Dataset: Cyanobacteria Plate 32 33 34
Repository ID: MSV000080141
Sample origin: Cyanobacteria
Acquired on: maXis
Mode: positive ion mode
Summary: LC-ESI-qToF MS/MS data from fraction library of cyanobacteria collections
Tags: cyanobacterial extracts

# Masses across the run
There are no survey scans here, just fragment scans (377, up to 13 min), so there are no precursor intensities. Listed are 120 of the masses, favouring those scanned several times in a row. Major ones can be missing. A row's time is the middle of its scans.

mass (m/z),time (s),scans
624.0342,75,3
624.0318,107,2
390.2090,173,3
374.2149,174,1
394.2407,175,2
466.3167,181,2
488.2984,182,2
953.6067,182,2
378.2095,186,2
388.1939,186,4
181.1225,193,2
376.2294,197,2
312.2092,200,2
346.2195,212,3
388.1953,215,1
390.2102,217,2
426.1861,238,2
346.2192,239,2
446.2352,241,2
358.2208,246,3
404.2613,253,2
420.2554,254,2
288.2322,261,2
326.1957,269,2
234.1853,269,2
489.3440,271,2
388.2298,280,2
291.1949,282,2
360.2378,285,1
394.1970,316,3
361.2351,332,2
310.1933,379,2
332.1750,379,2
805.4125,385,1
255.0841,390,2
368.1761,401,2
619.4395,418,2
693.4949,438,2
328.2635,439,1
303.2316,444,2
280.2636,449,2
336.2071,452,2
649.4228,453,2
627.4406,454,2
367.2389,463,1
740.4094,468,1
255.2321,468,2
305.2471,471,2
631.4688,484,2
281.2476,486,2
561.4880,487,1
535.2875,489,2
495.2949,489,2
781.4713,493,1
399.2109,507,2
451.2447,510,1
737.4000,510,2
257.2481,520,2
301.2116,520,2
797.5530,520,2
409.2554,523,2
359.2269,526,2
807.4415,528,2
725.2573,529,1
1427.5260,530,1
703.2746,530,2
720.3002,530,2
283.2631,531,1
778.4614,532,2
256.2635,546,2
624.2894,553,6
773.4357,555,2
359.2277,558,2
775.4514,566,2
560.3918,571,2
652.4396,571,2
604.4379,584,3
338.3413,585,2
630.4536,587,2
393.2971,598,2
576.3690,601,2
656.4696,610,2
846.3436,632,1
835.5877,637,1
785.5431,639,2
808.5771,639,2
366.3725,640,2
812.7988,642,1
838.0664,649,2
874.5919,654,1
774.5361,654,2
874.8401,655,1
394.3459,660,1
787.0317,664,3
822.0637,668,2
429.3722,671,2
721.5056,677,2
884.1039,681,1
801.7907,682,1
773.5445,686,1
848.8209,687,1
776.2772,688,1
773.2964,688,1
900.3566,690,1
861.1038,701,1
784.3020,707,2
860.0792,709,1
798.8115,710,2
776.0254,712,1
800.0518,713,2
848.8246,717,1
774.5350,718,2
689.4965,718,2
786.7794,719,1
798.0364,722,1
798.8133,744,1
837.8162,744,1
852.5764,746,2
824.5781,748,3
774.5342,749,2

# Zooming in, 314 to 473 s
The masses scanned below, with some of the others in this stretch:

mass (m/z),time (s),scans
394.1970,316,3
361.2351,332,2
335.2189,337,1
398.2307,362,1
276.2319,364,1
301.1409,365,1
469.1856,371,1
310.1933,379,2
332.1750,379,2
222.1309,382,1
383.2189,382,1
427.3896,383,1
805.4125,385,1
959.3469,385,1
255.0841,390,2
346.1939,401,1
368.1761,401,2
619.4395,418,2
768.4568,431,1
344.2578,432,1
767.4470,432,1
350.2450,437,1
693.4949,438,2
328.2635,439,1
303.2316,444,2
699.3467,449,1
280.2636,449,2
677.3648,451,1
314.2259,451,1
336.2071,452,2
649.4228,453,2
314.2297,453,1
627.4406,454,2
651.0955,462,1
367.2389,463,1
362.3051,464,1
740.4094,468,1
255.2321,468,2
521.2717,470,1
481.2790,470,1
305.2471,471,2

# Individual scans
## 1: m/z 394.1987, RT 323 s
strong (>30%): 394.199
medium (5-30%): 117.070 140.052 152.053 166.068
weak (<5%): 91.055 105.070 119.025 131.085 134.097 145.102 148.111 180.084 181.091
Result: Low-mass fragments fit 148.111 C10H14N+, 145.102 C11H13+, 134.097 C9H12N+, 131.085 C10H11+, 117.070 C9H9+, 105.070 C8H9+, 91.055 C7H7+.

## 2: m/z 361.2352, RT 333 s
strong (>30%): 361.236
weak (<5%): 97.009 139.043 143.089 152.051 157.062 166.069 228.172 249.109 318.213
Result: Tentative composition C20H34NaO4+. A better scan would help confirm this.

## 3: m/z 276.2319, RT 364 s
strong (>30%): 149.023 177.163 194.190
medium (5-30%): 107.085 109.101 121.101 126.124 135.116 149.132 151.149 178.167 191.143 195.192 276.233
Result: Ion formula C18H30NO+; adduct and structure open.
Assigned peaks:
- 107.085: C8H11+
- 109.101: C8H13+
- 121.101: C9H13+
- 135.116: C10H15+
- 149.132: C11H17+
- 151.149: C11H19+
- 177.163: C13H21+ (loss of C5H9NO)
- 191.143: C13H19O+ (loss of C5H11N)
- 194.190: C13H24N+ (loss of C5H6O)
- 276.233: precursor

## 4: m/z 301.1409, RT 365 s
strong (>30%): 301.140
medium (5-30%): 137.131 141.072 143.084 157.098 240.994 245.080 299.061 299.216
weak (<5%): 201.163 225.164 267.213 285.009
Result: Ion C16H22NaO4+, likely [M+Na]+ of C16H22O4; structure open.

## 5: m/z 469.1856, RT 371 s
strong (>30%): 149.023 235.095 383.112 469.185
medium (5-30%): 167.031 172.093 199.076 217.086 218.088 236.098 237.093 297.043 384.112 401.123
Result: Tentative composition C26H29O8+.
Candidates for C26H28O8 [M+H]+, with the chance of each:
- CC1(C)COC(=O)c2ccccc2C(=O)OCC(C)(C)COC(=O)c2ccccc2C(=O)OC1: 0.36
- CC1(C)COC(=O)c2ccc(cc2)C(=O)OCC(C)(C)COC(=O)c2ccc(cc2)C(=O)OC1: 0.08
- CC1(C)COC(=O)c2cccc(c2)C(=O)OCC(C)(C)COC(=O)c2cccc(c2)C(=O)OC1: 0.06
- something else: 0.50
Assigned peaks:
- 149.023: C8H5O3+
- 199.076: C13H11O2+
- 217.086: C13H13O3+
- 235.095: C13H15O4+
- 383.112: C21H19O7+ (loss of C5H10O)
- 401.123: C21H21O8+ (loss of C5H8)
- 469.185: precursor

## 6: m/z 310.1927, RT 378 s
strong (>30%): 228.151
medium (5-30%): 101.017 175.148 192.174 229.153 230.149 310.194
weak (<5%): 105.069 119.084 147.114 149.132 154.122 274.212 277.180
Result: [M+H]+ of C18H28ClNO; probably Janthielamide, CC(C)=CC(=O)NCCC(C)C=CCC(C)C=CC=CCl or a near isomer. Class: Fatty Acyls.
Assigned peaks:
- 119.084: C9H11+
- 149.132: C11H17+
- 175.148: C13H19+
- 192.174: C13H22N+
- 228.151: C13H23ClN+ (loss of C5H6O)
- 310.194: precursor

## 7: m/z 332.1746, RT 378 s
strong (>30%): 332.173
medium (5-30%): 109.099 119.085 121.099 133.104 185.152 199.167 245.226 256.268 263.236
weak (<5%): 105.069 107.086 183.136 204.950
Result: Comes out with scan 6, and the two masses fit one molecule, C18H28ClNO, as [M+H]+ there and [M+Na]+ here. That would make the ion C18H28ClNNaO+.

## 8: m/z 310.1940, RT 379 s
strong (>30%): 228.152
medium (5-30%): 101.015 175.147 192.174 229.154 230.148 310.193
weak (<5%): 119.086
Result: [M+H]+ of C18H28ClNO; probably Janthielamide, CC(C)=CC(=O)NCCC(C)C=CCC(C)C=CC=CCl or a near isomer. Class: Fatty Acyls.
Assigned peaks:
- 101.015: C5H6Cl+
- 175.147: C13H19+
- 192.174: C13H22N+
- 228.152: C13H23ClN+ (loss of C5H6O)
- 310.193: precursor

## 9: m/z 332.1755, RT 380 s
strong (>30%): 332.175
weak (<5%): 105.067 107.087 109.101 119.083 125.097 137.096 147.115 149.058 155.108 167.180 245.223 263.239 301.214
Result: Appears at about the same time as scan 6, and together they fit one molecule, C18H28ClNO, as [M+H]+ there and [M+Na]+ here. So this ion is probably C18H28ClNNaO+.

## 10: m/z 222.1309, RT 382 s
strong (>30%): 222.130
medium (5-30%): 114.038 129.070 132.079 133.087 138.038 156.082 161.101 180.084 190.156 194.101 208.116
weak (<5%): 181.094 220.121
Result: Precursor loses C3H6 to 180.084.

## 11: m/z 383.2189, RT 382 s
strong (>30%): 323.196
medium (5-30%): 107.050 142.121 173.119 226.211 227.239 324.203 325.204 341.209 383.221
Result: Ion C22H32NaO4+, likely [M+Na]+ of C22H32O4; structure open. A better scan would help confirm this.
Candidates for C22H32O4 [M+Na]+, with the chance of each:
- C=CC1(C)CC2=CCC3C(C)(C(=O)O)CCCC3(C)C2CC1OC(C)=O: 0.31
- 12-Acetoxyabietic acid, CC(=O)OC1CC2C(=CCC3C(C)(C(=O)O)CCCC23C)C=C1C(C)C: 0.03
- something else: 0.66
Assigned peaks:
- 323.196: C20H28NaO2+ (loss of C2H4O2)
- 341.209: C20H30NaO3+ (loss of C2H2O)
- 383.221: precursor

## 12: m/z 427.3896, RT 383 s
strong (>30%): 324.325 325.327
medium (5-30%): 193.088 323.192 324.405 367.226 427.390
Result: Ion formula C25H51N2O3+; adduct and structure open.
Candidates for C25H50N2O3 [M+H]+, with the chance of each:
- carboxymethyl-dimethyl-[3-(octadecanoylamino)propyl]azanium, CCCCCCCCCCCCCCCCCC(=O)NCCC[N+](C)(C)CC(=O)[O-]: 0.17
- something else: 0.83
Assigned peaks:
- 324.325: C21H42NO+
- 427.390: precursor

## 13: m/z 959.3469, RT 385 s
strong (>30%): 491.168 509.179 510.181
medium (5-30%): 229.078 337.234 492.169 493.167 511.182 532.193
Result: Tentative composition C52H56NaO16+. Another ion of the same compound would help confirm this.
Assigned peaks:
- 337.234: C18H34NaO4+

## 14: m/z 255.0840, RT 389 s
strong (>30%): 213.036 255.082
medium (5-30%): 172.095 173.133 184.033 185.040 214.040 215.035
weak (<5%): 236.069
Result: [M+H]+ of C16H14OS, probably 2-Isopropylthioxanthone, CC(C)c1ccc2sc3ccccc3c(=O)c2c1. Class: Benzothiophenes.
Candidates for C16H14OS [M+H]+, with the chance of each:
- 2-Isopropylthioxanthone, CC(C)c1ccc2sc3ccccc3c(=O)c2c1: 0.80
- something else: 0.20
Assigned peaks:
- 184.033: C12H8S+•
- 213.036: C13H9OS+ (loss of C3H6)
- 255.082: precursor

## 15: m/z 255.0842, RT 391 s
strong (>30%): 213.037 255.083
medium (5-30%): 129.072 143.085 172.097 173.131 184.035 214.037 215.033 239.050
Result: [M+H]+ of C16H14OS, probably 2-Isopropylthioxanthone, CC(C)c1ccc2sc3ccccc3c(=O)c2c1. Class: Benzothiophenes.
Candidates for C16H14OS [M+H]+, with the chance of each:
- 2-Isopropylthioxanthone, CC(C)c1ccc2sc3ccccc3c(=O)c2c1: 0.80
- something else: 0.20
Assigned peaks:
- 143.085: C11H11+
- 184.035: C12H8S+•
- 213.037: C13H9OS+ (loss of C3H6)
- 255.083: precursor

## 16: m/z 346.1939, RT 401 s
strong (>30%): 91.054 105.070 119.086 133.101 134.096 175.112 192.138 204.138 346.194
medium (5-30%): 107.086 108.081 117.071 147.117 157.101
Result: Low-mass fragments fit 157.101 C12H13+, 147.117 C11H15+, 134.096 C9H12N+, 133.101 C10H13+, 119.086 C9H11+, 117.071 C9H9+, 108.081 C7H10N+, 107.086 C8H11+, 105.070 C8H9+, 91.054 C7H7+. Candidate ion formulas, none certain: C21H29ClNO+, score 0.28.

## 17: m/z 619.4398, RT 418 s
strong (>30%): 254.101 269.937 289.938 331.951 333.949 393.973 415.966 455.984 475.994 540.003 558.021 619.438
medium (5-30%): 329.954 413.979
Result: Tentative composition C31H64NaO10+. Another ion of the same compound would help confirm this. Much of the strong signal is not assigned to this ion.

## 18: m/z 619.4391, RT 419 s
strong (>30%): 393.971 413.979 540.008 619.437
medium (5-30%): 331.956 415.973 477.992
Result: Ion formula C31H64NaO10+; adduct and structure open. Another ion of the same compound would help confirm this. Much of the strong signal is not assigned to this ion.

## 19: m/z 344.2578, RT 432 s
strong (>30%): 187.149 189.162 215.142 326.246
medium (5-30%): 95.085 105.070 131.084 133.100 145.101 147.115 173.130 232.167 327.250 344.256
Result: Tentative composition C22H34NO2+.
Assigned peaks:
- 95.085: C7H11+
- 105.070: C8H9+
- 131.084: C10H11+
- 133.100: C10H13+
- 145.101: C11H13+
- 187.149: C14H19+
- 189.162: C14H21+
- 215.142: C15H19O+
- 326.246: C22H32NO+ (loss of H2O)
- 344.256: precursor

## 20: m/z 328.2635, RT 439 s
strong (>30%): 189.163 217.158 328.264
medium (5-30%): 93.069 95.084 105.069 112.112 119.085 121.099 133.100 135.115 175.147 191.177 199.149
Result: Tentative composition C22H34NO+. Another ion of the same compound would help confirm this.
Assigned peaks:
- 105.069: C8H9+
- 112.112: C7H14N+
- 119.085: C9H11+
- 133.100: C10H13+
- 175.147: C13H19+
- 189.163: C14H21+
- 199.149: C15H19+
- 217.158: C15H21O+
- 328.264: precursor

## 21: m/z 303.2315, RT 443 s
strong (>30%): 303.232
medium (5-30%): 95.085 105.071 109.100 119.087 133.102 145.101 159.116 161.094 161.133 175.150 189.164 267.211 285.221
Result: Ion formula C20H31O2+; adduct and structure open.

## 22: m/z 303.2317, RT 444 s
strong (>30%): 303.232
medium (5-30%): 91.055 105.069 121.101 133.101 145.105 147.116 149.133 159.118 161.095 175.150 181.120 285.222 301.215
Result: Tentatively the lipid FA 20:5 (C20H30O2, [M+H]+).

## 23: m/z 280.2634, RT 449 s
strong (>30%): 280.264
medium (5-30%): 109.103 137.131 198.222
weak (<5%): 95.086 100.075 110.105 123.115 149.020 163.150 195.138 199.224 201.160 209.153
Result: Tentative composition C18H34NO+. A better scan would help confirm this.

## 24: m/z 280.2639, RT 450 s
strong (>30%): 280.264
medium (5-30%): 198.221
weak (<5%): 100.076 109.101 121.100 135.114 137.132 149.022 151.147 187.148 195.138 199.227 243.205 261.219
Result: Tentative composition C18H34NO+. A better scan would help confirm this.
Assigned peaks:
- 100.076: C5H10NO+
- 109.101: C8H13+
- 121.100: C9H13+
- 137.132: C10H17+
- 151.147: C11H19+
- 198.221: C13H28N+ (loss of C5H6O)
- 280.264: precursor

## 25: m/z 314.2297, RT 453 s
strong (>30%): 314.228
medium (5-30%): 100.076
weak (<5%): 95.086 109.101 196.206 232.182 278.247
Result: Low-mass fragments fit 109.101 C8H13+, 100.076 C5H10NO+, 95.086 C7H11+.

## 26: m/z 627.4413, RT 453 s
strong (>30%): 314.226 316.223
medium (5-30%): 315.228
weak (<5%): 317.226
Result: Ion formula C40H60NaO4+; adduct and structure open. A better scan would help confirm this.

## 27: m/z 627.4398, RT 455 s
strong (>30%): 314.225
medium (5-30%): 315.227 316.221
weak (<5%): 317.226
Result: Ion formula C40H60NaO4+; adduct and structure open. A better scan would help confirm this.
Assigned peaks:
- 314.225: C21H30O2+•

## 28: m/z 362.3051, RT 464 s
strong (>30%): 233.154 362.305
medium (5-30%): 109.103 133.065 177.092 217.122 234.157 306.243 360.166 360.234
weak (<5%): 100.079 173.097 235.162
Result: Tentative composition C21H41NNaO2+. Another ion of the same compound would help confirm this.

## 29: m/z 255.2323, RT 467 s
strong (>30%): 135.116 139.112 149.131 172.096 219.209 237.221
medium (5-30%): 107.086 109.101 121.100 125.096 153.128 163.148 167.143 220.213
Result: Ion formula C16H31O2+; adduct and structure open.
Assigned peaks:
- 107.086: C8H11+
- 109.101: C8H13+
- 121.100: C9H13+
- 125.096: C8H13O+
- 135.116: C10H15+
- 139.112: C9H15O+
- 153.128: C10H17O+
- 167.143: C11H19O+ (loss of C5H12O)
- 219.209: C16H27+ (loss of 2 H2O)
- 237.221: C16H29O+ (loss of H2O)

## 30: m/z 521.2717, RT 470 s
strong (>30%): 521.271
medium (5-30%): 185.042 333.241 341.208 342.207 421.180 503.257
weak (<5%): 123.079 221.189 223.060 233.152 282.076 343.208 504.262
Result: Tentative composition C26H42NaO9+.
Assigned peaks:
- 123.079: C8H11O+
- 185.042: C6H10NaO5+
- 223.060: C11H11O5+
- 341.208: C20H30NaO3+
- 343.208: C16H32NaO6+
- 421.180: C20H30NaO8+
- 521.271: precursor

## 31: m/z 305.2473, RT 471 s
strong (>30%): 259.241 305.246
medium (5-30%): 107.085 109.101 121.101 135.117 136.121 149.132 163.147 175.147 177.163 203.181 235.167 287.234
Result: Ion formula C20H33O2+; adduct and structure open.
Assigned peaks:
- 107.085: C8H11+
- 109.101: C8H13+
- 121.101: C9H13+
- 135.117: C10H15+
- 149.132: C11H17+
- 163.147: C12H19+
- 175.147: C13H19+
- 177.163: C13H21+
- 259.241: C19H31+ (loss of CH2O2)
- 305.246: precursor

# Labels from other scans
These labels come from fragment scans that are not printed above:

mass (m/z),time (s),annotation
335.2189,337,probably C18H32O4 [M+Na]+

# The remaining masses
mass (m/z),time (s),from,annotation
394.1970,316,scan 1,not assigned
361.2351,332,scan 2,tentatively C20H34NaO4+
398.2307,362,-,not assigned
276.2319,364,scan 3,C18H30NO+
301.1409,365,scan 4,probably C16H22O4 [M+Na]+
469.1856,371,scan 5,tentatively C26H29O8+
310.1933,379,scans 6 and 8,"likely Janthielamide or an isomer, C18H28ClNO [M+H]+"
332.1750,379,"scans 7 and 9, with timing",probably [M+Na]+ of the molecule that gives 310.1933 (likely Janthielamide or an isomer)
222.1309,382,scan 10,not assigned
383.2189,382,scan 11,probably C22H32O4 [M+Na]+
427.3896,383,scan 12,C25H51N2O3+
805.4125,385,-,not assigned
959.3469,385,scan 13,tentatively C52H56NaO16+
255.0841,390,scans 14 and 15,"likely 2-Isopropylthioxanthone, C16H14OS [M+H]+, usually a lab contaminant"
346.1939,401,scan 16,not assigned
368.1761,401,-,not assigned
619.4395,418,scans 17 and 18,tentatively C31H64NaO10+ (the spectrum may be mixed)
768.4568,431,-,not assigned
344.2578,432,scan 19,tentatively C22H34NO2+
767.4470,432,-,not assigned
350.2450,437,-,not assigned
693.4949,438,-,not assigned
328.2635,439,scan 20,tentatively C22H34NO+
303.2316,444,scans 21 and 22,"tentatively FA 20:5, C20H30O2 [M+H]+"
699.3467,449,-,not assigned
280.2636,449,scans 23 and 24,tentatively C18H34NO+
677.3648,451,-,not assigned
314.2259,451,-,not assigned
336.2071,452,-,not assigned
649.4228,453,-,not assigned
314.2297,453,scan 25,not assigned
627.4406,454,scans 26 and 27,probably C40H60NaO4+
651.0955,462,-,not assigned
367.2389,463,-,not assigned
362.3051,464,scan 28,tentatively C21H41NNaO2+
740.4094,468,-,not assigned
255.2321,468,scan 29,C16H31O2+
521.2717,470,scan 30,tentatively C26H42NaO9+
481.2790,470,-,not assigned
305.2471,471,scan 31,C20H33O2+

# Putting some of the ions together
- At 379 s, 2 masses probably come from one molecule, likely Janthielamide or an isomer (C18H28ClNO): 310.1933 [M+H]+ and 332.1750 [M+Na]+.